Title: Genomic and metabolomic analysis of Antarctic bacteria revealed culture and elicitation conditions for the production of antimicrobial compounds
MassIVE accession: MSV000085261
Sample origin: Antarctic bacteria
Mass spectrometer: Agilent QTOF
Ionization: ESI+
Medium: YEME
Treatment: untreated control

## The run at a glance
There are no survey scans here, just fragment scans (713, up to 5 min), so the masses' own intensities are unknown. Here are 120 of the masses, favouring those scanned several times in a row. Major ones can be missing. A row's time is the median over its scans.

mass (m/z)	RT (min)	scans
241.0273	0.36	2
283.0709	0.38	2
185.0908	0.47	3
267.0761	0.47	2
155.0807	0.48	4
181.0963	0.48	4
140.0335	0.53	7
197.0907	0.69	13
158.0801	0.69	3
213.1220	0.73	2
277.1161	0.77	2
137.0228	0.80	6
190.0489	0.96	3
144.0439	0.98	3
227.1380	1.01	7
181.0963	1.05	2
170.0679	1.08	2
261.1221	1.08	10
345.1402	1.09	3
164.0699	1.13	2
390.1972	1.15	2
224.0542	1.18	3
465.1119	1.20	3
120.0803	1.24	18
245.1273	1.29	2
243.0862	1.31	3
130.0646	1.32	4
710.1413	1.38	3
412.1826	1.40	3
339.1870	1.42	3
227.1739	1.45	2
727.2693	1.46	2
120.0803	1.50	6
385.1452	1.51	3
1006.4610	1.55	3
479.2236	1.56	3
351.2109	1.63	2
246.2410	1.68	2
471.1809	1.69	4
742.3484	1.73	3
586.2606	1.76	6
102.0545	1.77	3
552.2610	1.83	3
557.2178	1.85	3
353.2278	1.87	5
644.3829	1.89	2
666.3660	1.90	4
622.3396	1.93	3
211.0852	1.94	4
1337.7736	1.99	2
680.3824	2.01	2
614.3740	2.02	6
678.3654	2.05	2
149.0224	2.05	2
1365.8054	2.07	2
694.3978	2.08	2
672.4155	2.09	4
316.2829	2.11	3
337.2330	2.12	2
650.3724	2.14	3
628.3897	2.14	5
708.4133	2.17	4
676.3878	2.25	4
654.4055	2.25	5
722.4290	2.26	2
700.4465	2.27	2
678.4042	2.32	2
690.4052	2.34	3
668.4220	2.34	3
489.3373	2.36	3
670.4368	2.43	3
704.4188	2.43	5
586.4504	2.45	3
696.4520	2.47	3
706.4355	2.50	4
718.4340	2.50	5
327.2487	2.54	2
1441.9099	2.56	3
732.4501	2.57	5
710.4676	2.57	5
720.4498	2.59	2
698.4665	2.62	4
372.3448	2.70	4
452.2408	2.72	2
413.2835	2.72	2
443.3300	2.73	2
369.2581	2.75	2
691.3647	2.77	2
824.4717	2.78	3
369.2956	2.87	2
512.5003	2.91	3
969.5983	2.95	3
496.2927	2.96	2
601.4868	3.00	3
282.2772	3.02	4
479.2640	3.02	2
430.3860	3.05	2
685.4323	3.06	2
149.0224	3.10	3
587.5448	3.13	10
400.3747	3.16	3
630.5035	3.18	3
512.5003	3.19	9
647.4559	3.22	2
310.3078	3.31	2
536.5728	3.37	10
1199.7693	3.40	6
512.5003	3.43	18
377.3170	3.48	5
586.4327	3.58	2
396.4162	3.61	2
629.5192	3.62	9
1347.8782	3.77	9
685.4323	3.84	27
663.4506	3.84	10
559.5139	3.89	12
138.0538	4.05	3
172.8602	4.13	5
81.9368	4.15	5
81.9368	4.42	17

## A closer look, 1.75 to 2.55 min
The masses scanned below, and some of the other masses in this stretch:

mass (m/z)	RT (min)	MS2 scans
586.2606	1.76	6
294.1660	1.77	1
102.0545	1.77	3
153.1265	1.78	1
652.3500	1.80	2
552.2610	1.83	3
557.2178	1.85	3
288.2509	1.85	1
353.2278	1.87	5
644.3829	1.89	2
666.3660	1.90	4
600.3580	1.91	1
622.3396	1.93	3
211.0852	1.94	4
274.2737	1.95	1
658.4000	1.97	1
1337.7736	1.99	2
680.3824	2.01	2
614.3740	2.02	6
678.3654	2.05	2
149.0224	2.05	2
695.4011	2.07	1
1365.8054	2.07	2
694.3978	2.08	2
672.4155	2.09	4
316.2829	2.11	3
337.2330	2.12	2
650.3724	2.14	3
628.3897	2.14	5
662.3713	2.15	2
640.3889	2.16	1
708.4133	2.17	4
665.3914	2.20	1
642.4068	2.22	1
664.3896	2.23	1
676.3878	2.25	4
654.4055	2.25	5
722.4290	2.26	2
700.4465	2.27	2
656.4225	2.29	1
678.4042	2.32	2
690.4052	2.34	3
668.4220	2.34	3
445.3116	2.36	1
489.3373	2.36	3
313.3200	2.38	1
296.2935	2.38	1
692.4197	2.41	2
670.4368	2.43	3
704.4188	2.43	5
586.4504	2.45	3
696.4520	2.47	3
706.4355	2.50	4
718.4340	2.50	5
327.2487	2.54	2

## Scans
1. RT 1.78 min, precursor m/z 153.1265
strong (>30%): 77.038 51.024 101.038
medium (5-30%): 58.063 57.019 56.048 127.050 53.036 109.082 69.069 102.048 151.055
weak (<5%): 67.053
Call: C10H17O+; most likely C10H16O as [M+H]+. No structure assigned.

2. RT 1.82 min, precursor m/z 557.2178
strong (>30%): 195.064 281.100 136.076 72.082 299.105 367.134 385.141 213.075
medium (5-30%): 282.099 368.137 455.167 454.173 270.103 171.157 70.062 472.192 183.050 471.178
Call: Likely CC(O)CC(=O)OC(C)CC(=O)OC(C)CC(=O)OC(C)CC(=O)OC(C)CC(=O)OC(C)CC(=O)O (C24H38O13, [M+Na]+). Estimated probability 0.75. Class: Carboxylic acids and derivatives. A better scan would help confirm this.
Ranked candidates for C24H38O13 [M+Na]+: 75% CC(O)CC(=O)OC(C)CC(=O)OC(C)CC(=O)OC(C)CC(=O)OC(C)CC(=O)OC(C)CC(=O)O; 25% something else
Peak assignments: 471.178 C20H32NaO11+; 367.134 C16H24NaO8+; 213.075 C10H13O5+; 195.064 C10H11O4+; 183.050 C5H11O7+

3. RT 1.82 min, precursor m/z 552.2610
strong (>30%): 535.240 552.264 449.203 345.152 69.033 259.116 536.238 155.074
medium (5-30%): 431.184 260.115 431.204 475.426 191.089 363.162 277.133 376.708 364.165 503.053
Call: Elutes with scan 2, and the two masses fit one molecule, C24H38O13, as [M+Na]+ there and [M+NH4]+ here. So this ion is probably C24H42NO13+.
Peak assignments: 552.264 precursor; 535.240 C24H39O13+; 363.162 C16H27O9+; 345.152 C16H25O8+; 259.116 C12H19O6+; 191.089 C8H15O5+; 69.033 C4H5O+

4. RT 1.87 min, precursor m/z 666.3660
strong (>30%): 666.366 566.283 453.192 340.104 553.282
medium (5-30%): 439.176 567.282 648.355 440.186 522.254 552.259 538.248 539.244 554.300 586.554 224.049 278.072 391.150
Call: Neutral losses: H2O to 648.355.

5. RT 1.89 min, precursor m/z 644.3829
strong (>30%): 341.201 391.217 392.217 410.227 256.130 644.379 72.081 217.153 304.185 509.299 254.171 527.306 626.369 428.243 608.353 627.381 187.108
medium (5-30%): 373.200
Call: Best ion formula, uncertain: C30H54N5O10+. Estimated probability 0.57.
Peak assignments: 644.379 precursor; 626.369 C30H52N5O9+; 527.306 C25H43N4O8+; 391.217 C16H31N4O7+; 373.200 C17H29N2O7+; 304.185 C13H26N3O5+; 254.171 C9H24N3O5+; 217.153 C10H21N2O3+; 187.108 C8H15N2O3+; 72.081 C4H10N+

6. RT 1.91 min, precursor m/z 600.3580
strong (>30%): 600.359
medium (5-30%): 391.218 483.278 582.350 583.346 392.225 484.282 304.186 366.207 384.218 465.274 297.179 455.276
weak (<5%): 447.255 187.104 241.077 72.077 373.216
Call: Best ion formula, uncertain: C28H50N5O9+. Estimated probability 0.58.
Ranked candidates for C28H49N5O9 [M+H]+: 29% Stephensiolide A, CCCCCCCC(=O)NC1C(=O)NC(CO)C(=O)NC(CO)C(=O)NC(C(C)C)C(=O)NC(C(C)C)C(=O)OC1C; 71% something else
Peak assignments: 600.359 precursor; 582.350 C28H48N5O8+; 483.278 C23H39N4O7+; 447.255 C22H39O9+; 384.218 C16H34NO9+; 373.216 C14H33N2O9+; 304.186 C13H26N3O5+; 297.179 C15H25N2O4+

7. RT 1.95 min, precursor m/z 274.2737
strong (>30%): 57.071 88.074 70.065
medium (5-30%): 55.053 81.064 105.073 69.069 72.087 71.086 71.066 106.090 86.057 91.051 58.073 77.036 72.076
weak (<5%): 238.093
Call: Composition C16H36NO2+; not identified further. Estimated probability 0.99.
Ranked candidates: 32% Lauryldiethanolamine, CCCCCCCCCCCCN(CCO)CCO as [M+H]+; 5% 2-[2-ethyldecyl(2-hydroxyethyl)amino]ethanol, CCCCCCCCC(CC)CN(CCO)CCO as [M+H]+; 4% Palmitic acid, CCCCCCCCCCCCCCCC(=O)O as [M+NH4]+; 59% something else
Peak assignments: 88.074 C4H10NO+; 71.086 C5H11+; 70.065 C4H8N+; 69.069 C5H9+; 57.071 C4H9+; 55.053 C4H7+

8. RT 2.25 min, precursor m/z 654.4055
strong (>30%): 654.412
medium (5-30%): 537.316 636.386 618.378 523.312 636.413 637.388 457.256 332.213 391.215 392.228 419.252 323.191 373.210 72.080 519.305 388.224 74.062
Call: Best ion formula, uncertain: C32H56N5O9+. A better scan would help confirm this. Estimated probability 0.73.
Ranked candidates for C32H55N5O9 [M+H]+: 24% Stephensiolide E, CCCCCCC=CCCCC(=O)NC1C(=O)NC(CO)C(=O)NC(CO)C(=O)NC(C(C)C)C(=O)NC(C(C)C)C(=O)OC1C; 76% something else
Peak assignments: 654.412 precursor; 537.316 C28H45N2O8+; 457.256 C22H37N2O8+; 391.215 C16H31N4O7+; 388.224 C21H30N3O4+; 332.213 C22H26N3+; 323.191 C12H27N4O6+; 72.080 C4H10N+

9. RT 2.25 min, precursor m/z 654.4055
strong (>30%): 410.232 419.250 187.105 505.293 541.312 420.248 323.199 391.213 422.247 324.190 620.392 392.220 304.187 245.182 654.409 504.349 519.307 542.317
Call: Best ion formula, uncertain: C32H56N5O9+. A better scan would help confirm this. Estimated probability 0.73.
Ranked candidates for C32H55N5O9 [M+H]+: 24% Stephensiolide E, CCCCCCC=CCCCC(=O)NC1C(=O)NC(CO)C(=O)NC(CO)C(=O)NC(C(C)C)C(=O)NC(C(C)C)C(=O)OC1C; 76% something else
Peak assignments: 654.409 precursor; 541.312 C27H45N2O9+; 519.307 C28H43N2O7+; 422.247 C18H36N3O8+; 392.220 C20H30N3O5+; 391.213 C22H31O6+; 324.190 C16H26N3O4+

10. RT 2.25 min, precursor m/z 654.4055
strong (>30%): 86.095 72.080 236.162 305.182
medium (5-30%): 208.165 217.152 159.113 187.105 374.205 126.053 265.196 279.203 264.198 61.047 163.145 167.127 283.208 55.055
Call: Best ion formula, uncertain: C32H56N5O9+. A better scan would help confirm this. Estimated probability 0.73.
Ranked candidates for C32H55N5O9 [M+H]+: 24% Stephensiolide E, CCCCCCC=CCCCC(=O)NC1C(=O)NC(CO)C(=O)NC(CO)C(=O)NC(C(C)C)C(=O)NC(C(C)C)C(=O)OC1C; 76% something else
Peak assignments: 265.196 C20H25+; 208.165 C8H22N3O3+; 159.113 C7H15N2O2+; 86.095 C5H12N+; 72.080 C4H10N+; 55.055 C4H7+

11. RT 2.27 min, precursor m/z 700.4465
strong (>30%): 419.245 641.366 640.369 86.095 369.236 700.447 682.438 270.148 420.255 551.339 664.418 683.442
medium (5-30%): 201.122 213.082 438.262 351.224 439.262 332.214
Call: Neutral losses: H2O to 682.438. Fragments with one fitting formula: 86.095 C5H12N+. Possible markers: 86.095 (leucine or isoleucine immonium).

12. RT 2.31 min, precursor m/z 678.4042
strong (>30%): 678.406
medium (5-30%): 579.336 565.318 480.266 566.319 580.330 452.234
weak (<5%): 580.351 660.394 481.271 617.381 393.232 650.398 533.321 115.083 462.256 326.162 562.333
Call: Best ion formula, uncertain: C32H57N5NaO9+. This ion alone may not settle the call. Estimated probability 0.69.
Peak assignments: 678.406 precursor; 660.394 C32H55N5NaO8+

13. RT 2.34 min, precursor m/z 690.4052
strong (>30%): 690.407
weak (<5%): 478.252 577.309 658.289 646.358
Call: C33H57N5NaO9+; most likely C33H57N5O9 as [M+Na]+. No structure assigned. Estimated probability 0.86. Class: Peptidomimetics. A better scan would help confirm this.
Ranked candidates for C33H57N5O9 [M+Na]+: 24% Stephensiolide F, CCCCCCC=CCCCC(=O)NC1C(=O)NC(CO)C(=O)NC(CO)C(=O)NC(C(C)C)C(=O)NC(C(C)CC)C(=O)OC1C; 76% something else

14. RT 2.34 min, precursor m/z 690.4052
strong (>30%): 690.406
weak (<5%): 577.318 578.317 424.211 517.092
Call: C33H57N5NaO9+; most likely C33H57N5O9 as [M+Na]+. No structure assigned. A better scan would help confirm this. Estimated probability 0.85.
Ranked candidates for C33H57N5O9 [M+Na]+: 24% Stephensiolide F, CCCCCCC=CCCCC(=O)NC1C(=O)NC(CO)C(=O)NC(CO)C(=O)NC(C(C)C)C(=O)NC(C(C)CC)C(=O)OC1C; 76% something else

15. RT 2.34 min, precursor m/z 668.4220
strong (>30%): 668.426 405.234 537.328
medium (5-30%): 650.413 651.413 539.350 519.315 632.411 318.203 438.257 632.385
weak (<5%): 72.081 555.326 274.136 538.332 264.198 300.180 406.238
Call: Elutes with scan 13, and together they fit one molecule, C33H57N5O9, as [M+Na]+ there and [M+H]+ here. That would make the ion C33H58N5O9+.
Ranked candidates for C33H57N5O9 [M+H]+: 15% Stephensiolide F, CCCCCCC=CCCCC(=O)NC1C(=O)NC(CO)C(=O)NC(CO)C(=O)NC(C(C)C)C(=O)NC(C(C)CC)C(=O)OC1C; 85% something else
Peak assignments: 668.426 precursor; 650.413 C33H56N5O8+; 555.326 C28H47N2O9+; 539.350 C32H47N2O5+; 72.081 C4H10N+

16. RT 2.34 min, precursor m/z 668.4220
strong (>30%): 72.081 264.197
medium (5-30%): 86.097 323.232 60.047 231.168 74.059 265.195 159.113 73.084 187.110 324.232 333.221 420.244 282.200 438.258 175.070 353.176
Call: Elutes with scan 13, and together they fit one molecule, C33H57N5O9, as [M+Na]+ there and [M+H]+ here. So this ion is probably C33H58N5O9+.
Ranked candidates for C33H57N5O9 [M+H]+: 28% Stephensiolide F, CCCCCCC=CCCCC(=O)NC1C(=O)NC(CO)C(=O)NC(CO)C(=O)NC(C(C)C)C(=O)NC(C(C)CC)C(=O)OC1C; 72% something else
Peak assignments: 333.221 C24H29O+; 324.232 C22H30NO+; 323.232 C18H31N2O3+; 282.200 C11H28N3O5+; 265.195 C20H25+; 264.197 C16H26NO2+; 187.110 C13H15O+; 175.070 C6H11N2O4+; 159.113 C7H15N2O2+; 86.097 C5H12N+; 74.059 C3H8NO+; 72.081 C4H10N+

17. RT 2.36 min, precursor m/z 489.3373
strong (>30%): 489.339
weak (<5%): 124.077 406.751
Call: Composition C24H50NaO8+; not identified further. This ion alone may not settle the call.

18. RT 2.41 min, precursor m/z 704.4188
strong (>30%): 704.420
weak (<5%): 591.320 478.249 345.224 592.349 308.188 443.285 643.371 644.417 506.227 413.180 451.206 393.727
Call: Best ion formula, uncertain: C34H59N5NaO9+. This ion alone may not settle the call. Estimated probability 0.74.
Peak assignments: 704.420 precursor; 643.371 C32H52N4NaO8+; 308.188 C18H22N5+

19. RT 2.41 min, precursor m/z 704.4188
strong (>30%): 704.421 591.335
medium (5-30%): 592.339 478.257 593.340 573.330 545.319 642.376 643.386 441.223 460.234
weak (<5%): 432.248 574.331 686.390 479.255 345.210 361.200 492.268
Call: Best ion formula, uncertain: C34H59N5NaO9+. Estimated probability 0.58.
Peak assignments: 704.421 precursor; 478.257 C24H36N3O7+

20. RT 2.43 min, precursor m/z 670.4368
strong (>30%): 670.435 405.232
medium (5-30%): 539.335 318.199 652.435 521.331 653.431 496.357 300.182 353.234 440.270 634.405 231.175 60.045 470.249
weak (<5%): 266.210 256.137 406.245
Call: Best ion formula, uncertain: C33H60N5O9+. A better scan would help confirm this. Estimated probability 0.72.
Ranked candidates for C33H59N5O9 [M+H]+: 25% Stephensiolide I, CCCCCCCCCCCC(=O)NC1C(=O)NC(CO)C(=O)NC(CO)C(=O)NC(C(C)C)C(=O)NC(C(C)CC)C(=O)OC1C; 3% CCCCCCCCC1OC(=O)CN=C(O)C(C(C)O)N=C(O)C(CO)N=C(O)C(C(C)C)N=C(O)C(CC(C)C)N(C)C(=O)C1C; 72% something else
Peak assignments: 670.435 precursor; 539.335 C28H47N2O8+; 470.249 C22H36N3O8+; 405.232 C17H33N4O7+; 318.199 C14H28N3O5+; 266.210 C16H28NO2+; 231.175 C16H23O+; 60.045 C2H6NO+

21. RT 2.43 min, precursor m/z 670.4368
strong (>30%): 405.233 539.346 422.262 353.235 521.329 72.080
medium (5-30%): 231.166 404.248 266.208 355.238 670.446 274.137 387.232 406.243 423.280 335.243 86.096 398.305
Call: Best ion formula, uncertain: C33H60N5O9+. Estimated probability 0.58.
Ranked candidates for C33H59N5O9 [M+H]+: 37% Stephensiolide I, CCCCCCCCCCCC(=O)NC1C(=O)NC(CO)C(=O)NC(CO)C(=O)NC(C(C)C)C(=O)NC(C(C)CC)C(=O)OC1C; 63% something else
Peak assignments: 521.329 C27H45N4O6+; 404.248 C17H34N5O6+; 398.305 C26H40NO2+; 387.232 C15H35N2O9+; 266.208 C11H28N3O4+; 86.096 C5H12N+; 72.080 C4H10N+

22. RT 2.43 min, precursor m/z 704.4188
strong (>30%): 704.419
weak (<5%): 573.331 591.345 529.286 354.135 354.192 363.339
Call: Best ion formula, uncertain: C34H59N5NaO9+. This ion alone may not settle the call. Estimated probability 0.78.
Peak assignments: 704.419 precursor; 363.339 C23H43N2O+

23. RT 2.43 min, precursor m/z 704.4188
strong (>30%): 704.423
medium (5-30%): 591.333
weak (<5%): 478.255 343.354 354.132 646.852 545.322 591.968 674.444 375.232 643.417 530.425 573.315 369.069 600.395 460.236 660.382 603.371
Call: Best ion formula, uncertain: C34H59N5NaO9+. This ion alone may not settle the call. Estimated probability 0.74.
Peak assignments: 704.423 precursor; 660.382 C33H55N3NaO9+; 343.354 C22H47O2+

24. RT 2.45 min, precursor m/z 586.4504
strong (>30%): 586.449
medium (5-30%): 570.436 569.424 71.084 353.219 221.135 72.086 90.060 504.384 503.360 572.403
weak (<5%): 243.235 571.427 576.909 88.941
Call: Composition C29H64NO10+; not identified further. A better scan would help confirm this.

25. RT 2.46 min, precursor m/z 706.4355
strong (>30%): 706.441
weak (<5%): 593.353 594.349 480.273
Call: C34H61N5NaO9+; most likely C34H61N5O9 as [M+Na]+. No structure assigned. Estimated probability 0.92. Class: Peptidomimetics. A better scan would help confirm this.
Ranked candidates for C34H61N5O9 [M+Na]+: 17% Stephensiolide K, CCCCCCCCCCCC(=O)NC1C(=O)NC(CO)C(=O)NC(CO)C(=O)NC(C(C)CC)C(=O)NC(C(C)CC)C(=O)OC1C; 3% CCCCCCC1CC(=O)NC(CC(C)C)C(=O)NC(CO)C(=O)NC(C(C)O)C(=O)NC(CC(C)C)C(=O)NC(C(C)CC)C(=O)O1 (in silico); 80% something else
Peak assignments: 706.441 precursor; 480.273 C24H38N3O7+

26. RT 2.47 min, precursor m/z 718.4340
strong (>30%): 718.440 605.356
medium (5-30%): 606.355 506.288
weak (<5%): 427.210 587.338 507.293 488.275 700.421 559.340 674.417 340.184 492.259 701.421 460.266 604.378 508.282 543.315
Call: Best ion formula, uncertain: C35H61N5NaO9+. This ion alone may not settle the call. Estimated probability 0.73.
Peak assignments: 718.440 precursor; 700.421 C35H59N5NaO8+; 508.282 C25H43NNaO8+; 506.288 C26H40N3O7+

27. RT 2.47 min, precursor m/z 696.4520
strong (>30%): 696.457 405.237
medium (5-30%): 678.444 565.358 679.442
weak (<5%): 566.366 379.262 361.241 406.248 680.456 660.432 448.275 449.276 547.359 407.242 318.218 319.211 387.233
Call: C35H62N5O9+; most likely C35H61N5O9 as [M+H]+. No structure assigned. Estimated probability 0.74. Class: Peptidomimetics.
Ranked candidates for C35H61N5O9 [M+H]+: 44% Stephensiolide J, CCCCCCCCC=CCCCC(=O)NC1C(=O)NC(CO)C(=O)NC(CO)C(=O)NC(C(C)C)C(=O)NC(C(C)CC)C(=O)OC1C; 3% CC(C)CC1NC(=O)C(C(C)C)NC(=O)CNC(=O)CC(C(C)CC(C)CCCCCC(=O)O)OC(=O)C(C(C)C)NC(=O)C(C)NC1=O (in silico); 53% something else
Peak assignments: 696.457 precursor; 678.444 C35H60N5O8+; 660.432 C35H58N5O7+; 379.262 C26H35O2+

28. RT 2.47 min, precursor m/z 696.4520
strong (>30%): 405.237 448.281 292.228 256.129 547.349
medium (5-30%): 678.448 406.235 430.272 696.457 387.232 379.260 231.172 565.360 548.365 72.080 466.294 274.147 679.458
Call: Best ion formula, uncertain: C35H62N5O9+. A better scan would help confirm this. Estimated probability 0.73.
Ranked candidates for C35H61N5O9 [M+H]+: 27% Stephensiolide J, CCCCCCCCC=CCCCC(=O)NC1C(=O)NC(CO)C(=O)NC(CO)C(=O)NC(C(C)C)C(=O)NC(C(C)CC)C(=O)OC1C; 73% something else
Peak assignments: 696.457 precursor; 678.448 C35H60N5O8+; 466.294 C24H40N3O6+; 448.281 C24H38N3O5+; 406.235 C21H32N3O5+; 387.232 C15H35N2O9+; 292.228 C18H30NO2+; 256.129 C11H18N3O4+; 72.080 C4H10N+

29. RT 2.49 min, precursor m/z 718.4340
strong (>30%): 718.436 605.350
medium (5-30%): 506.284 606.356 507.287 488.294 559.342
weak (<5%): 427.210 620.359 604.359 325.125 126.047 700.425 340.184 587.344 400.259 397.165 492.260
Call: Comes out with scan 27, and the two masses fit one molecule, C35H61N5O9, as [M+H]+ there and [M+Na]+ here. That would make the ion C35H61N5NaO9+.
Ranked candidates for C35H61N5O9 [M+Na]+: 38% Stephensiolide J, CCCCCCCCC=CCCCC(=O)NC1C(=O)NC(CO)C(=O)NC(CO)C(=O)NC(C(C)C)C(=O)NC(C(C)CC)C(=O)OC1C; 62% something else
Peak assignments: 718.436 precursor; 700.425 C35H59N5NaO8+; 397.165 C15H26N4NaO7+

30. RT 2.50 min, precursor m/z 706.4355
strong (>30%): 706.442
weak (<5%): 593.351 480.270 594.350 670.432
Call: C34H61N5NaO9+; most likely C34H61N5O9 as [M+Na]+. No structure assigned. Estimated probability 0.92. Class: Peptidomimetics. A better scan would help confirm this.
Ranked candidates for C34H61N5O9 [M+Na]+: 17% Stephensiolide K, CCCCCCCCCCCC(=O)NC1C(=O)NC(CO)C(=O)NC(CO)C(=O)NC(C(C)CC)C(=O)NC(C(C)CC)C(=O)OC1C; 3% CCCCCCC1CC(=O)NC(CC(C)C)C(=O)NC(CO)C(=O)NC(C(C)O)C(=O)NC(CC(C)C)C(=O)NC(C(C)CC)C(=O)O1 (in silico); 80% something else

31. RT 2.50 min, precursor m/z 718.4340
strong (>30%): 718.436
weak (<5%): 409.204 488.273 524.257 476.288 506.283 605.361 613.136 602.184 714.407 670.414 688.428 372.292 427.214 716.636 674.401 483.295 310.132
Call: Appears at about the same time as scan 27, and together they fit one molecule, C35H61N5O9, as [M+H]+ there and [M+Na]+ here. The ion is then C35H61N5NaO9+.
Peak assignments: 718.436 precursor; 688.428 C34H59N5NaO8+; 670.414 C34H57N5NaO7+

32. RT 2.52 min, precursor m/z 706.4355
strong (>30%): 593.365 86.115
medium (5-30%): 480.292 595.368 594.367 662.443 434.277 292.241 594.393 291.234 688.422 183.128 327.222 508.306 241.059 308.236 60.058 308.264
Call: C34H61N5NaO9+; most likely C34H61N5O9 as [M+Na]+. No structure assigned. Estimated probability 0.92. Class: Peptidomimetics. A better scan would help confirm this.
Ranked candidates for C34H61N5O9 [M+Na]+: 17% Stephensiolide K, CCCCCCCCCCCC(=O)NC1C(=O)NC(CO)C(=O)NC(CO)C(=O)NC(C(C)CC)C(=O)NC(C(C)CC)C(=O)OC1C; 3% CCCCCCC1CC(=O)NC(CC(C)C)C(=O)NC(CO)C(=O)NC(C(C)O)C(=O)NC(CC(C)C)C(=O)NC(C(C)CC)C(=O)O1 (in silico); 80% something else
Peak assignments: 688.422 C34H59N5NaO8+; 662.443 C33H61N5NaO7+

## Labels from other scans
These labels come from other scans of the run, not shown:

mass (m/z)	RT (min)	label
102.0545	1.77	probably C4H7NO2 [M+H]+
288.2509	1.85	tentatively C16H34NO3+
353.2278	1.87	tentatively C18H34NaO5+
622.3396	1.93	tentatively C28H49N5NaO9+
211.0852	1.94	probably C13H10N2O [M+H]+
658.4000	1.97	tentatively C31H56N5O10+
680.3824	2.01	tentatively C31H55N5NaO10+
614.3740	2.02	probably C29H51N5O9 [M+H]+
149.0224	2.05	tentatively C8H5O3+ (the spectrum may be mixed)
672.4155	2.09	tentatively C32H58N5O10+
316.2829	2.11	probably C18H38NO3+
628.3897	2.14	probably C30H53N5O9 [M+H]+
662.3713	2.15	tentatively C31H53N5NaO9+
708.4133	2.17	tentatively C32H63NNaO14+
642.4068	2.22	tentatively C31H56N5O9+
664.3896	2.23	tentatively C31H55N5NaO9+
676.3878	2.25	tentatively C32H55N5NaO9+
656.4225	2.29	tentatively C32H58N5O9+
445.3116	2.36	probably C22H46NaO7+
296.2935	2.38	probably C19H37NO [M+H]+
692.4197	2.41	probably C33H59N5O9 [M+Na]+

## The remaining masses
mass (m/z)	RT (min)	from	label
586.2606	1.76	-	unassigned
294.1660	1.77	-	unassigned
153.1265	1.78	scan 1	probably C10H16O [M+H]+
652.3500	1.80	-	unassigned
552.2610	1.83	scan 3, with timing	probably [M+NH4]+ of the molecule that gives 557.2178 (C24H38O13), usually a lab contaminant
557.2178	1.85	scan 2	likely CC(O)CC(=O)OC(C)CC(=O)OC(C)CC(=O)OC(C)CC(=O)OC(C)CC(=O)OC(C)CC(=O)O, C24H38O13 [M+Na]+, usually a lab contaminant
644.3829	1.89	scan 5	tentatively C30H54N5O10+
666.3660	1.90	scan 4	unassigned
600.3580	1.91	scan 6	tentatively C28H50N5O9+
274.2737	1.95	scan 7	C16H36NO2+
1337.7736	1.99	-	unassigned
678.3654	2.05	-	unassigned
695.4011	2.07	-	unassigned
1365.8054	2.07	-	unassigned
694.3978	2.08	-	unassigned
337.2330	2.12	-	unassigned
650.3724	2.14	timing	probably [M+Na]+ of the molecule that gives 628.3897 (C30H53N5O9)
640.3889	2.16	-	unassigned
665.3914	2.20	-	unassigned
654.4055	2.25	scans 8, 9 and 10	tentatively C32H56N5O9+
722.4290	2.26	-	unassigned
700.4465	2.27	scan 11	unassigned
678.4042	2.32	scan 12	tentatively C32H57N5NaO9+
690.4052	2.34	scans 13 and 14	probably C33H57N5O9 [M+Na]+
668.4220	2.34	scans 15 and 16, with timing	probably [M+H]+ of the molecule that gives 690.4052 (C33H57N5O9)
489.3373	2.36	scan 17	probably C24H50NaO8+
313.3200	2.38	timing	probably [M+NH4]+ of the molecule that gives 296.2935 (C19H37NO)
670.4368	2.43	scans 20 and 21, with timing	probably [M+H]+ of the molecule that gives 692.4197 (C33H59N5O9)
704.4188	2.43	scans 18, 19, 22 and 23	tentatively C34H59N5NaO9+
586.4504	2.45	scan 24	probably C29H64NO10+
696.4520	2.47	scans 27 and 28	probably C35H61N5O9 [M+H]+
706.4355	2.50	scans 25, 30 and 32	probably C34H61N5O9 [M+Na]+
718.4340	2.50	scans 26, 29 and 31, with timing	probably [M+Na]+ of the molecule that gives 696.4520 (C35H61N5O9)
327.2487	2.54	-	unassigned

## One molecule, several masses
- At 1.85 min, 2 masses probably come from one molecule, likely CC(O)CC(=O)OC(C)CC(=O)OC(C)CC(=O)OC(C)CC(=O)OC(C)CC(=O)OC(C)CC(=O)O (C24H38O13), usually a lab contaminant: 557.2178 [M+Na]+ and 552.2610 [M+NH4]+.
- At 2.14 min, 2 masses probably come from one molecule, C30H53N5O9: 628.3897 [M+H]+ and 650.3724 [M+Na]+.
- At 2.34 min, 2 masses probably come from one molecule, C33H57N5O9: 690.4052 [M+Na]+ and 668.4220 [M+H]+.
- At 2.38 min, 2 masses probably come from one molecule, C19H37NO: 296.2935 [M+H]+ and 313.3200 [M+NH4]+.
- At 2.41 min, 2 masses probably come from one molecule, C33H59N5O9: 692.4197 [M+Na]+ and 670.4368 [M+H]+.
- At 2.47 min, 2 masses probably come from one molecule, C35H61N5O9: 696.4520 [M+H]+ and 718.4340 [M+Na]+.